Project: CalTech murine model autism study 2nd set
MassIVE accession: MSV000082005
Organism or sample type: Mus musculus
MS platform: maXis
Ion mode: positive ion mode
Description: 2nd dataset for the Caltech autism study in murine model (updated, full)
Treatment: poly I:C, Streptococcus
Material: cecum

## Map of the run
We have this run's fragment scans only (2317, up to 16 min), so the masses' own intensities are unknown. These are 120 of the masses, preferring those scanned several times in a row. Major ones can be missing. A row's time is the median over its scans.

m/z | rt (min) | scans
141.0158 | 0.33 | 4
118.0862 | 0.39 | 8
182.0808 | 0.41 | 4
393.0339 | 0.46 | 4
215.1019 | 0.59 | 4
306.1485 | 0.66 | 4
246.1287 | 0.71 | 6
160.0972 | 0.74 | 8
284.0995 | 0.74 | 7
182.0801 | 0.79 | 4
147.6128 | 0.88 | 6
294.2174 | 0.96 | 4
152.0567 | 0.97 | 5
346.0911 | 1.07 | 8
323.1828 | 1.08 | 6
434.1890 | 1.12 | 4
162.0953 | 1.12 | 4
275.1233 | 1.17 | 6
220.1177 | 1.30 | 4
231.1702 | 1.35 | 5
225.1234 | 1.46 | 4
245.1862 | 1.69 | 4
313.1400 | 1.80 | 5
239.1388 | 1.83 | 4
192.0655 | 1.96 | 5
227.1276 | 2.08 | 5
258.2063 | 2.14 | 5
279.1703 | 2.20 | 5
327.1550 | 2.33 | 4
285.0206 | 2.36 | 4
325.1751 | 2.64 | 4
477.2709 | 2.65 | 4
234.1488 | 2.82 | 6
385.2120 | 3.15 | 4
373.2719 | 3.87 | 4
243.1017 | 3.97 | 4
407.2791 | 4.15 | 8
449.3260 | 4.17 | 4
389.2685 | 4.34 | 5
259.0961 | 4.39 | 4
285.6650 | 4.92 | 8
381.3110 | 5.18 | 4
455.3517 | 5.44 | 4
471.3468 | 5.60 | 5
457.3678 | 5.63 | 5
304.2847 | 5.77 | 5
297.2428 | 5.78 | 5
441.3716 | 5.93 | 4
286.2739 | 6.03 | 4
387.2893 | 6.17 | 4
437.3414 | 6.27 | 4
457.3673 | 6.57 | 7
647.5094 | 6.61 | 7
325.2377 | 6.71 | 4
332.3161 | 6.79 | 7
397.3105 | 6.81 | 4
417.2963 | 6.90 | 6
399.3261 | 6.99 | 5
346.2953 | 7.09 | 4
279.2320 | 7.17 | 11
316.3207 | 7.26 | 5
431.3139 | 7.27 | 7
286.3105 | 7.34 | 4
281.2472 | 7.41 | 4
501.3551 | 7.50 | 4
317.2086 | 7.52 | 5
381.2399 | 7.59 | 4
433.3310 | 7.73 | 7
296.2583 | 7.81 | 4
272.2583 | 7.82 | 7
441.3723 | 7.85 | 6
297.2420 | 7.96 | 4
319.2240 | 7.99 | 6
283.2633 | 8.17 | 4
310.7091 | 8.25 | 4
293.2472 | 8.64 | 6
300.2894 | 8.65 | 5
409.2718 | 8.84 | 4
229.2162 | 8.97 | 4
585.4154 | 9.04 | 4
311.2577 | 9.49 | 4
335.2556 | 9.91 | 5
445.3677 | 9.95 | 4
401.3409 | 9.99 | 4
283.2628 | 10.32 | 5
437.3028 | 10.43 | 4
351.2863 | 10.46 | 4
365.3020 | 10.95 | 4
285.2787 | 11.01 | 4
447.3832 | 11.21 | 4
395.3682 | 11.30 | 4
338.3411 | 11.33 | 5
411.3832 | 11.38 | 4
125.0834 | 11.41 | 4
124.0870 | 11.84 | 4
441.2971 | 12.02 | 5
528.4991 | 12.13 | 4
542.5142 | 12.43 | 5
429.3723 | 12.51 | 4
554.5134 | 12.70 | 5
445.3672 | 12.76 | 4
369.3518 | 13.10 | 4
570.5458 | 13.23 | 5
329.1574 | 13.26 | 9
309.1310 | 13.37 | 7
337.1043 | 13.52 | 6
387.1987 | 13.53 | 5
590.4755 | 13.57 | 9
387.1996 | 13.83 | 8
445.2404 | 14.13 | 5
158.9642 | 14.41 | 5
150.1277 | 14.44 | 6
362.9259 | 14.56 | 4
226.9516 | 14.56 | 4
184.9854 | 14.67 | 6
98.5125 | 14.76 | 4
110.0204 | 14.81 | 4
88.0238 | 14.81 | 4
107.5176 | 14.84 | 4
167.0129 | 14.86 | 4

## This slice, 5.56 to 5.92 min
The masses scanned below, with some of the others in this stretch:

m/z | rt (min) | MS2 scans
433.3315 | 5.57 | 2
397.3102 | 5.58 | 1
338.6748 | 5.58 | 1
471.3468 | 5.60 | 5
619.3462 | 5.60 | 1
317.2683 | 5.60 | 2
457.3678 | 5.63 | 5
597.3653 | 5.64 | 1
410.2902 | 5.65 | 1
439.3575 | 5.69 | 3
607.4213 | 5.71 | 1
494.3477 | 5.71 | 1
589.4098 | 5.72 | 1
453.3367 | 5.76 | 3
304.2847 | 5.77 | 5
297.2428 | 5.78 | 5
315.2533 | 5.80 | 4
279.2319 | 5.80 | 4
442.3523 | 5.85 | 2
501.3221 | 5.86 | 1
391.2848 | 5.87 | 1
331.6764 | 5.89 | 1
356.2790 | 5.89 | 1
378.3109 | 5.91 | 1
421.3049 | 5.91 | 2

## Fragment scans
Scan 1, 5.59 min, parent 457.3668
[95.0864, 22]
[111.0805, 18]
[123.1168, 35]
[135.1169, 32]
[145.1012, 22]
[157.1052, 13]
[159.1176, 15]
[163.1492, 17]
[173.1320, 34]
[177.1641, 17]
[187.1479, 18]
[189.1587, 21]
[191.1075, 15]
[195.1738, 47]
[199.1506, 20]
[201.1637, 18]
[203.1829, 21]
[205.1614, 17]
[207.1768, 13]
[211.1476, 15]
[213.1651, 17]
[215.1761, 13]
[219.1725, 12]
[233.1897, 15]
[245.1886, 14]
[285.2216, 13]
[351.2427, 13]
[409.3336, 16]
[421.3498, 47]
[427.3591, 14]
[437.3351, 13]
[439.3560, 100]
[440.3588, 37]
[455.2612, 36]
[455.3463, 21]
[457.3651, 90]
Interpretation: Ion formula C30H49O3+; adduct and structure open.
Peaks:
  457.3651 precursor
  439.3560 C30H47O2+
  427.3591 C29H47O2+
  285.2216 C20H29O+
  245.1886 C17H25O+
  233.1897 C16H25O+
  213.1651 C16H21+
  211.1476 C16H19+
  201.1637 C15H21+
  195.1738 C13H23O+
  191.1075 C12H15O2+
  187.1479 C14H19+
  177.1641 C13H21+
  173.1320 C13H17+
  163.1492 C12H19+
  159.1176 C12H15+
  145.1012 C11H13+
  135.1169 C10H15+
  123.1168 C9H15+
  111.0805 C7H11O+
  95.0864 C7H11+
Candidates for C30H48O3 [M+H]+, with the chance of each:
  7% Soyasapogenol E, CC1(C)CC(=O)C2(C)CCC3(C)C(=CCC4C5(C)CCC(O)C(C)(CO)C5CCC43C)C2C1
  4% saikogenin E, CC1(C)CCC23COC4(C=CC5C6(C)CCC(O)C(C)(C)C6CCC5(C)C4(C)CC2O)C3C1
  89% other

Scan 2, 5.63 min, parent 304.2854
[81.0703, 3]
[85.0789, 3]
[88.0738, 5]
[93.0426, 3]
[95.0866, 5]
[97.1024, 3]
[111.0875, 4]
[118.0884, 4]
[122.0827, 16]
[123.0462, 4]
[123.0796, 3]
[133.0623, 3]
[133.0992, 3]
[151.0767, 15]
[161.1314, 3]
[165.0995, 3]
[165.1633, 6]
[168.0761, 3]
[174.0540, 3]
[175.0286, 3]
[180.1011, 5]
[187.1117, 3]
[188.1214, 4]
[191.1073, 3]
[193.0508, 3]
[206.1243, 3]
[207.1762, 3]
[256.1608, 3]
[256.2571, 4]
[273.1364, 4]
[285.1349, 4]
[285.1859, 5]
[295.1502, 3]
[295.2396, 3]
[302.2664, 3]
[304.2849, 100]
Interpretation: Ion formula probably C17H38NO3+. This scan alone may not settle the call.

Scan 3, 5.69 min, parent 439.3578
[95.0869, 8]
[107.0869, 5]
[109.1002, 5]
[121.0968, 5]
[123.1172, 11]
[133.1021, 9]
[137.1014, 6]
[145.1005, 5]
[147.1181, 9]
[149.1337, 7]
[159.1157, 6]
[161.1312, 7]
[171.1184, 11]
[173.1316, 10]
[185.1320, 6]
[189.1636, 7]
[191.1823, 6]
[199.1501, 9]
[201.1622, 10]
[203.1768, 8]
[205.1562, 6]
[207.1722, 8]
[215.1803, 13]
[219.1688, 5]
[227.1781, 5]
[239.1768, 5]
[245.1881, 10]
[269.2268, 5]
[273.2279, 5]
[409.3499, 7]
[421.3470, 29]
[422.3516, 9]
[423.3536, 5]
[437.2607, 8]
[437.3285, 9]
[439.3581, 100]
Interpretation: Ion formula C30H47O2+; adduct and structure open.

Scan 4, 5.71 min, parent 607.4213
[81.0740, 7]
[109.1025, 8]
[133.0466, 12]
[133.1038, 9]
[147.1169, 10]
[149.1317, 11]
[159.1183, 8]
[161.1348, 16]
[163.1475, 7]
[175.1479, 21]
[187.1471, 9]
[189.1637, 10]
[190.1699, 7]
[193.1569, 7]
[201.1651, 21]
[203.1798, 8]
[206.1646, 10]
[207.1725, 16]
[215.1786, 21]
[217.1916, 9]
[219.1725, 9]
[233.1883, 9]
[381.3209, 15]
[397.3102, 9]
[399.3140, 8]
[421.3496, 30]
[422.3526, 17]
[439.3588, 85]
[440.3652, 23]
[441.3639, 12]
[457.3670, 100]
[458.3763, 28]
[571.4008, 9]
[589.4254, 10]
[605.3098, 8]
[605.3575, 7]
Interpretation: Likely formula C35H58O8 ([M+H]+, ion C35H59O8+). Likely class: Prenol lipids.
Peaks:
  571.4008 C35H55O6+
  458.3763 C30H50O3+•
  457.3670 C30H49O3+
  440.3652 C30H48O2+•
  439.3588 C30H47O2+
  422.3526 C30H46O+•
  421.3496 C23H49O6+
  397.3102 C27H41O2+
  233.1883 C16H25O+
  215.1786 C16H23+
  203.1798 C15H23+
  201.1651 C15H21+
  189.1637 C14H21+
  187.1471 C14H19+
  175.1479 C13H19+
  163.1475 C12H19+
  149.1317 C11H17+
  147.1169 C11H15+

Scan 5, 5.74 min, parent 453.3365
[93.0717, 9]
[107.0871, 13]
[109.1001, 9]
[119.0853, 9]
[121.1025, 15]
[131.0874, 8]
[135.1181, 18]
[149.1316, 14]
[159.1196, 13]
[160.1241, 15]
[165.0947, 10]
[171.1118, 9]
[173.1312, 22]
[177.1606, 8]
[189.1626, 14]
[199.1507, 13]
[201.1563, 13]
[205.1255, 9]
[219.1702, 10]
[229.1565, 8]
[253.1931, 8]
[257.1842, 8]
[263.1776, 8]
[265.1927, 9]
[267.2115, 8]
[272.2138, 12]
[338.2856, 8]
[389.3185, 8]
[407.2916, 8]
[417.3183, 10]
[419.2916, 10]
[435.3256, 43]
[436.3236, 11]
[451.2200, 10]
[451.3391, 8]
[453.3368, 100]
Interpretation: Ion formula C30H45O3+; adduct and structure open.
Peaks:
  453.3368 precursor
  435.3256 C30H43O2+
  419.2916 C29H39O2+
  417.3183 C30H41O+
  407.2916 C28H39O2+
  389.3185 C29H41+
  272.2138 C19H28O+•
  267.2115 C20H27+
  263.1776 C20H23+
  253.1931 C19H25+
  189.1626 C14H21+
  173.1312 C13H17+
  160.1241 C12H16+•
  149.1316 C11H17+
  135.1181 C10H15+
  119.0853 C9H11+
  109.1001 C8H13+

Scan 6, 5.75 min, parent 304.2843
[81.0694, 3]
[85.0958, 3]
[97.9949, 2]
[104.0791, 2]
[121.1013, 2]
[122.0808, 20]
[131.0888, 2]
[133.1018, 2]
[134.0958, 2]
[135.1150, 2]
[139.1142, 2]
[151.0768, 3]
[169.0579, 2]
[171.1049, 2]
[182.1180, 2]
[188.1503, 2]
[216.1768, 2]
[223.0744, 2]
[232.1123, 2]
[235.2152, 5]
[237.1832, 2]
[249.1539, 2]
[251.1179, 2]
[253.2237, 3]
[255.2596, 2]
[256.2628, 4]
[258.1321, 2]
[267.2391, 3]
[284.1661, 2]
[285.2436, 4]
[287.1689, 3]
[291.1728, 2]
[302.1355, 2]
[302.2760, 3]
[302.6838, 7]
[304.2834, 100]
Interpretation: Ion formula C17H38NO3+; adduct and structure open. This scan alone may not settle the call.

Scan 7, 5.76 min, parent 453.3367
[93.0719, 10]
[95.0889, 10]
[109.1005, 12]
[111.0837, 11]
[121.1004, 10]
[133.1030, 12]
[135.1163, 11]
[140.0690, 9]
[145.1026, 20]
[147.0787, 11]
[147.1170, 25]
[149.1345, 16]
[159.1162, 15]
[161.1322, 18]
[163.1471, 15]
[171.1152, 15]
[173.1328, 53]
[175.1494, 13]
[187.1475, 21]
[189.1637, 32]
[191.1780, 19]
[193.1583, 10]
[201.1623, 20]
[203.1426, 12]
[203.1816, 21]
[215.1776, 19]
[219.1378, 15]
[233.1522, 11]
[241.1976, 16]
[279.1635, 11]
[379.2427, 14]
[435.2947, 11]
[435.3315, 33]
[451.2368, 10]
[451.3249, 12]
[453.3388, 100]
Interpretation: Ion formula C30H45O3+; adduct and structure open.

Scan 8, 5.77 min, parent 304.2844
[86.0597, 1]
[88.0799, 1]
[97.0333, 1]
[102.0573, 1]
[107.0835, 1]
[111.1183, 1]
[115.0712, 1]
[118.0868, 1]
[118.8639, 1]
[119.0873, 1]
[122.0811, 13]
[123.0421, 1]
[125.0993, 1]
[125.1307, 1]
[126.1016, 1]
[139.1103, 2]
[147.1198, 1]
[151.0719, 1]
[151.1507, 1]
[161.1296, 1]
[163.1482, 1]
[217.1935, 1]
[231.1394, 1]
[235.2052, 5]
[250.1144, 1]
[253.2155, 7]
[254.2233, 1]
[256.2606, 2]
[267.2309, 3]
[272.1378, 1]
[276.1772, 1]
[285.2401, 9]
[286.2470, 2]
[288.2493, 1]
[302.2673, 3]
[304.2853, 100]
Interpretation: Ion formula probably C17H38NO3+. This scan alone may not settle the call.

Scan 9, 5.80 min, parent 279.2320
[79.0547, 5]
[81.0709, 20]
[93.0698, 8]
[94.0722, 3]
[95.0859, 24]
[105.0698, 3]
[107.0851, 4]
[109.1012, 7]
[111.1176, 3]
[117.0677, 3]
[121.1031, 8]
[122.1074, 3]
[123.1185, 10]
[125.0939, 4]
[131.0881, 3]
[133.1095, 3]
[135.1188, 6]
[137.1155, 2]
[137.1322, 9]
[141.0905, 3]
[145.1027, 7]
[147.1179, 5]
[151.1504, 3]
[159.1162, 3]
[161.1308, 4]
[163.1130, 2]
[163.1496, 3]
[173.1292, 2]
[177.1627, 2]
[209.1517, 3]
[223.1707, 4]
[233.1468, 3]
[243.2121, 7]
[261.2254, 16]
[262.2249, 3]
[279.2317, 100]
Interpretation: Probably FA 18:3, C18H30O2, as [M+H]+.
Peaks:
  279.2317 precursor
  243.2121 C18H27+
  223.1707 C14H23O2+
  177.1627 C13H21+
  163.1130 C11H15O+
  147.1179 C11H15+
  141.0905 C8H13O2+
  137.1322 C10H17+
  111.1176 C8H15+
  109.1012 C8H13+
  107.0851 C8H11+
  105.0698 C8H9+
  95.0859 C7H11+
  93.0698 C7H9+
  81.0709 C6H9+
  79.0547 C6H7+

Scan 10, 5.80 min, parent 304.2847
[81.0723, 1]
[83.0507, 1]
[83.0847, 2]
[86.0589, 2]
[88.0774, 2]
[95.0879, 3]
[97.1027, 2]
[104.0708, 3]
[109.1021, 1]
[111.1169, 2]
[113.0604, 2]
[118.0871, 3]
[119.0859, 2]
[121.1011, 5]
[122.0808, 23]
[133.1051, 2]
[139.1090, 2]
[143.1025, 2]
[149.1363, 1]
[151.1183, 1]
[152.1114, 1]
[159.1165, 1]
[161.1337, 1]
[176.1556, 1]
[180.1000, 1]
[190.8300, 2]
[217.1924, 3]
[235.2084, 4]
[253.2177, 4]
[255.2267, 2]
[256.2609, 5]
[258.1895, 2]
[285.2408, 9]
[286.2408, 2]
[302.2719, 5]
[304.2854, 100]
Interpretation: Ion formula probably C17H38NO3+.
Peaks:
  304.2854 precursor
  161.1337 C12H17+
  122.0808 C4H12NO3+
  121.1011 C9H13+
  119.0859 C9H11+
  118.0871 C5H12NO2+
  113.0604 C6H9O2+
  111.1169 C8H15+
  109.1021 C8H13+
  104.0708 C4H10NO2+
  86.0589 C4H8NO+
  83.0847 C6H11+

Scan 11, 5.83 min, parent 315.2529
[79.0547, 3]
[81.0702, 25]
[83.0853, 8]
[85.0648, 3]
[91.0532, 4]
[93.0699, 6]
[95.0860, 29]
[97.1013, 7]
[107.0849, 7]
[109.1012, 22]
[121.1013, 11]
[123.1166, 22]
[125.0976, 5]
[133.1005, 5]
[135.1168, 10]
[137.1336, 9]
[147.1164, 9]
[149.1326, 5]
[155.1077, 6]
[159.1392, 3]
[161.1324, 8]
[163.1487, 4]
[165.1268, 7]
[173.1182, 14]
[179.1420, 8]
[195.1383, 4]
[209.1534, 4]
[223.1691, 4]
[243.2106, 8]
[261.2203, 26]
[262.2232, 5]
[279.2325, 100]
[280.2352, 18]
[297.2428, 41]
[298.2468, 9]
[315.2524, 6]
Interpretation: Ion formula C18H35O4+; adduct and structure open.
Peaks:
  315.2524 precursor
  297.2428 C18H33O3+
  279.2325 C18H31O2+
  261.2203 C18H29O+
  243.2106 C18H27+
  173.1182 C9H17O3+
  165.1268 C11H17O+
  161.1324 C12H17+
  155.1077 C9H15O2+
  149.1326 C11H17+
  147.1164 C11H15+
  137.1336 C10H17+
  135.1168 C10H15+
  133.1005 C10H13+
  123.1166 C9H15+
  121.1013 C9H13+
  109.1012 C8H13+
  107.0849 C8H11+
  97.1013 C7H13+
  95.0860 C7H11+
  93.0699 C7H9+
  83.0853 C6H11+
  81.0702 C6H9+

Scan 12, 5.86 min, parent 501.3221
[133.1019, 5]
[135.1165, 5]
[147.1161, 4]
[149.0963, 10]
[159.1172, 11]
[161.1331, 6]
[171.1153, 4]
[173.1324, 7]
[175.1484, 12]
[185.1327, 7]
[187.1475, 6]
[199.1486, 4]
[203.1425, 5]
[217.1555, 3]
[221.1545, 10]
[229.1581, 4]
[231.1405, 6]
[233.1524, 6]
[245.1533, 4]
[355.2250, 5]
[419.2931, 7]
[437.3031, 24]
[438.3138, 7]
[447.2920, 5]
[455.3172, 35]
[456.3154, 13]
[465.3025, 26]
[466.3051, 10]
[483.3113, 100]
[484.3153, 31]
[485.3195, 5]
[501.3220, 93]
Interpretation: Ion formula C30H45O6+; adduct and structure open.
Peaks:
  501.3220 precursor
  483.3113 C30H43O5+
  465.3025 C30H41O4+
  455.3172 C29H43O4+
  447.2920 C30H39O3+
  437.3031 C29H41O3+
  419.2931 C29H39O2+
  355.2250 C23H31O3+
  245.1533 C16H21O2+
  233.1524 C15H21O2+
  221.1545 C14H21O2+
  203.1425 C14H19O+
  199.1486 C15H19+
  187.1475 C14H19+
  185.1327 C14H17+
  175.1484 C13H19+
  173.1324 C13H17+
  161.1331 C12H17+
  159.1172 C12H15+
  149.0963 C10H13O+
  147.1161 C11H15+
  135.1165 C10H15+
  133.1019 C10H13+

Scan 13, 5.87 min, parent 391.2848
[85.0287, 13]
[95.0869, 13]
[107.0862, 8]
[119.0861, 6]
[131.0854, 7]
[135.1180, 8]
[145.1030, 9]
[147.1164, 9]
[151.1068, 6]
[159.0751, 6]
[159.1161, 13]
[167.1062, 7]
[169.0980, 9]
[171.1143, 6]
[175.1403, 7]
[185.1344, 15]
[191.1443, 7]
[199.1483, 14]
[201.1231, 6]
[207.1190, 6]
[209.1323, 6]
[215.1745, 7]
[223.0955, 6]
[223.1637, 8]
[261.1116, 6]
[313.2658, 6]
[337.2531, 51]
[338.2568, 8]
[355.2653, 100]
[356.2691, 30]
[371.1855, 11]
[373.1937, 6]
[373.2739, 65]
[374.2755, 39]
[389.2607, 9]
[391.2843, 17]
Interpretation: Formula C24H38O4, ion [M+H]+. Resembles 3a,7k-chenodeoxy-cholic-acid (CC(CCC(=O)O)C1CCC2C3C(=O)CC4CC(O)CCC4(C)C3CCC12C) but not peak for peak; possibly an isomer. Compound class: Steroids and steroid derivatives.
Peaks:
  391.2843 precursor
  373.2739 C24H37O3+
  355.2653 C24H35O2+
  337.2531 C24H33O+
  199.1483 C15H19+
  191.1443 C13H19O+
  159.1161 C12H15+

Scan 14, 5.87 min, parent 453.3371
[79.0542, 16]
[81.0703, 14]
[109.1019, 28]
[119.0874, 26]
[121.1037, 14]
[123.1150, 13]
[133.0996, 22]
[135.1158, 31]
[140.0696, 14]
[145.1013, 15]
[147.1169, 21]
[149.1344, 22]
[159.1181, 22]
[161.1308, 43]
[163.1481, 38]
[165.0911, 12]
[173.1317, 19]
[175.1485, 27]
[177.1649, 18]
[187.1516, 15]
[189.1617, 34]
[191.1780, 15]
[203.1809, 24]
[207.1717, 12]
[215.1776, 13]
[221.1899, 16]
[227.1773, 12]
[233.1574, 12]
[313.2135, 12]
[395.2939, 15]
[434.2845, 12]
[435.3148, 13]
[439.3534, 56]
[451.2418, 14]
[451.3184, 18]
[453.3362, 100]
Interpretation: Ion formula C30H45O3+; adduct and structure open.

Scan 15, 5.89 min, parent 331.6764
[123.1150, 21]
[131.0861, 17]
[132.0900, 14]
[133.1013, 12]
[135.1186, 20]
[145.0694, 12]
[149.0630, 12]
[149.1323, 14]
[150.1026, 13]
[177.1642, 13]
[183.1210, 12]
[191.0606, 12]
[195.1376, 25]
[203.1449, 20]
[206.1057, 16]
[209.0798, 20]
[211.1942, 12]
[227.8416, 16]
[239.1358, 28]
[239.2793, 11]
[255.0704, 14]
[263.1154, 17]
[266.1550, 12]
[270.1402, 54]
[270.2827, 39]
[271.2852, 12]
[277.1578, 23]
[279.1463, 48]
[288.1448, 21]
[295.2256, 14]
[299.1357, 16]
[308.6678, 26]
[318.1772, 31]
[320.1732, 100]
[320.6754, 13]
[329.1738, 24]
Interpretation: Low-mass fragments fit 131.0861 C10H11+.

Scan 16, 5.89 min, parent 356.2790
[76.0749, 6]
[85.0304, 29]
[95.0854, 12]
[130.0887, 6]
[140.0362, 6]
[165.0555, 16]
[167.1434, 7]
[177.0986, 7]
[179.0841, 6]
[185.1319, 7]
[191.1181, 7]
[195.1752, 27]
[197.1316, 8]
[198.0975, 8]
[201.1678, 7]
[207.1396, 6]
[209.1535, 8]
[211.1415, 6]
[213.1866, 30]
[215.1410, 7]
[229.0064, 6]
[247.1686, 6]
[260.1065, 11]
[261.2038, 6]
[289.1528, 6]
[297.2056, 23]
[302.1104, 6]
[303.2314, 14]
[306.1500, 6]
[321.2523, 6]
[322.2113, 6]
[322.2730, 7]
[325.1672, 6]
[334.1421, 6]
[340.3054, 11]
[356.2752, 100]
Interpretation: Neutral losses: C3H9N to 297.2056. Low-mass fragments fit 95.0854 C7H11+, 76.0749 C3H10NO+.

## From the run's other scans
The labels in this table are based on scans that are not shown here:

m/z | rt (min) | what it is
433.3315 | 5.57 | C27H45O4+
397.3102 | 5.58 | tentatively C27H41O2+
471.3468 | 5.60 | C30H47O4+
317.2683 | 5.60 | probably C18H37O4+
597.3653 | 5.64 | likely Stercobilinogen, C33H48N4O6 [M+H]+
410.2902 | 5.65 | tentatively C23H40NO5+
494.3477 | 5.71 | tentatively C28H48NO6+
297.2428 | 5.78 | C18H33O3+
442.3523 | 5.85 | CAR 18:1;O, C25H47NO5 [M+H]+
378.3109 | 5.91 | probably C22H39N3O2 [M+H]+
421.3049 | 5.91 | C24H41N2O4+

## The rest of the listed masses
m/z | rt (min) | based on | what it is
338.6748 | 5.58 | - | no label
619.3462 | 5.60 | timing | probably [M+Na]+ of the molecule that gives 597.3653 (likely Stercobilinogen)
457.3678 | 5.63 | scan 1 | C30H49O3+
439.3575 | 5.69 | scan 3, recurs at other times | probably C30H47O2+ (perhaps background, or a peak's tail)
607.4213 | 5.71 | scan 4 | probably C35H58O8 [M+H]+
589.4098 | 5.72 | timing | probably [M+H-H2O]+ of the molecule that gives 607.4213 (C35H58O8)
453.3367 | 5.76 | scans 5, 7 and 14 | C30H45O3+
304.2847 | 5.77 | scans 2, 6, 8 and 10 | tentatively C17H38NO3+
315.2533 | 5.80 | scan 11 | C18H35O4+
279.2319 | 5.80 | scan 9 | likely FA 18:3, C18H30O2 [M+H]+
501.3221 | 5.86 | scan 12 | C30H45O6+
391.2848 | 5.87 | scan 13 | tentatively 3a,7k-chenodeoxy-cholic-acid or an isomer, C24H38O4 [M+H]+
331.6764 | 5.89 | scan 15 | no label
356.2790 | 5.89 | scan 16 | no label

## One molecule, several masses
- At 5.64 min, 2 masses probably come from one molecule, likely Stercobilinogen (C33H48N4O6): 597.3653 [M+H]+ and 619.3462 [M+Na]+.
- At 5.71 min, 2 masses probably come from one molecule, C35H58O8: 607.4213 [M+H]+ and 589.4098 [M+H-H2O]+.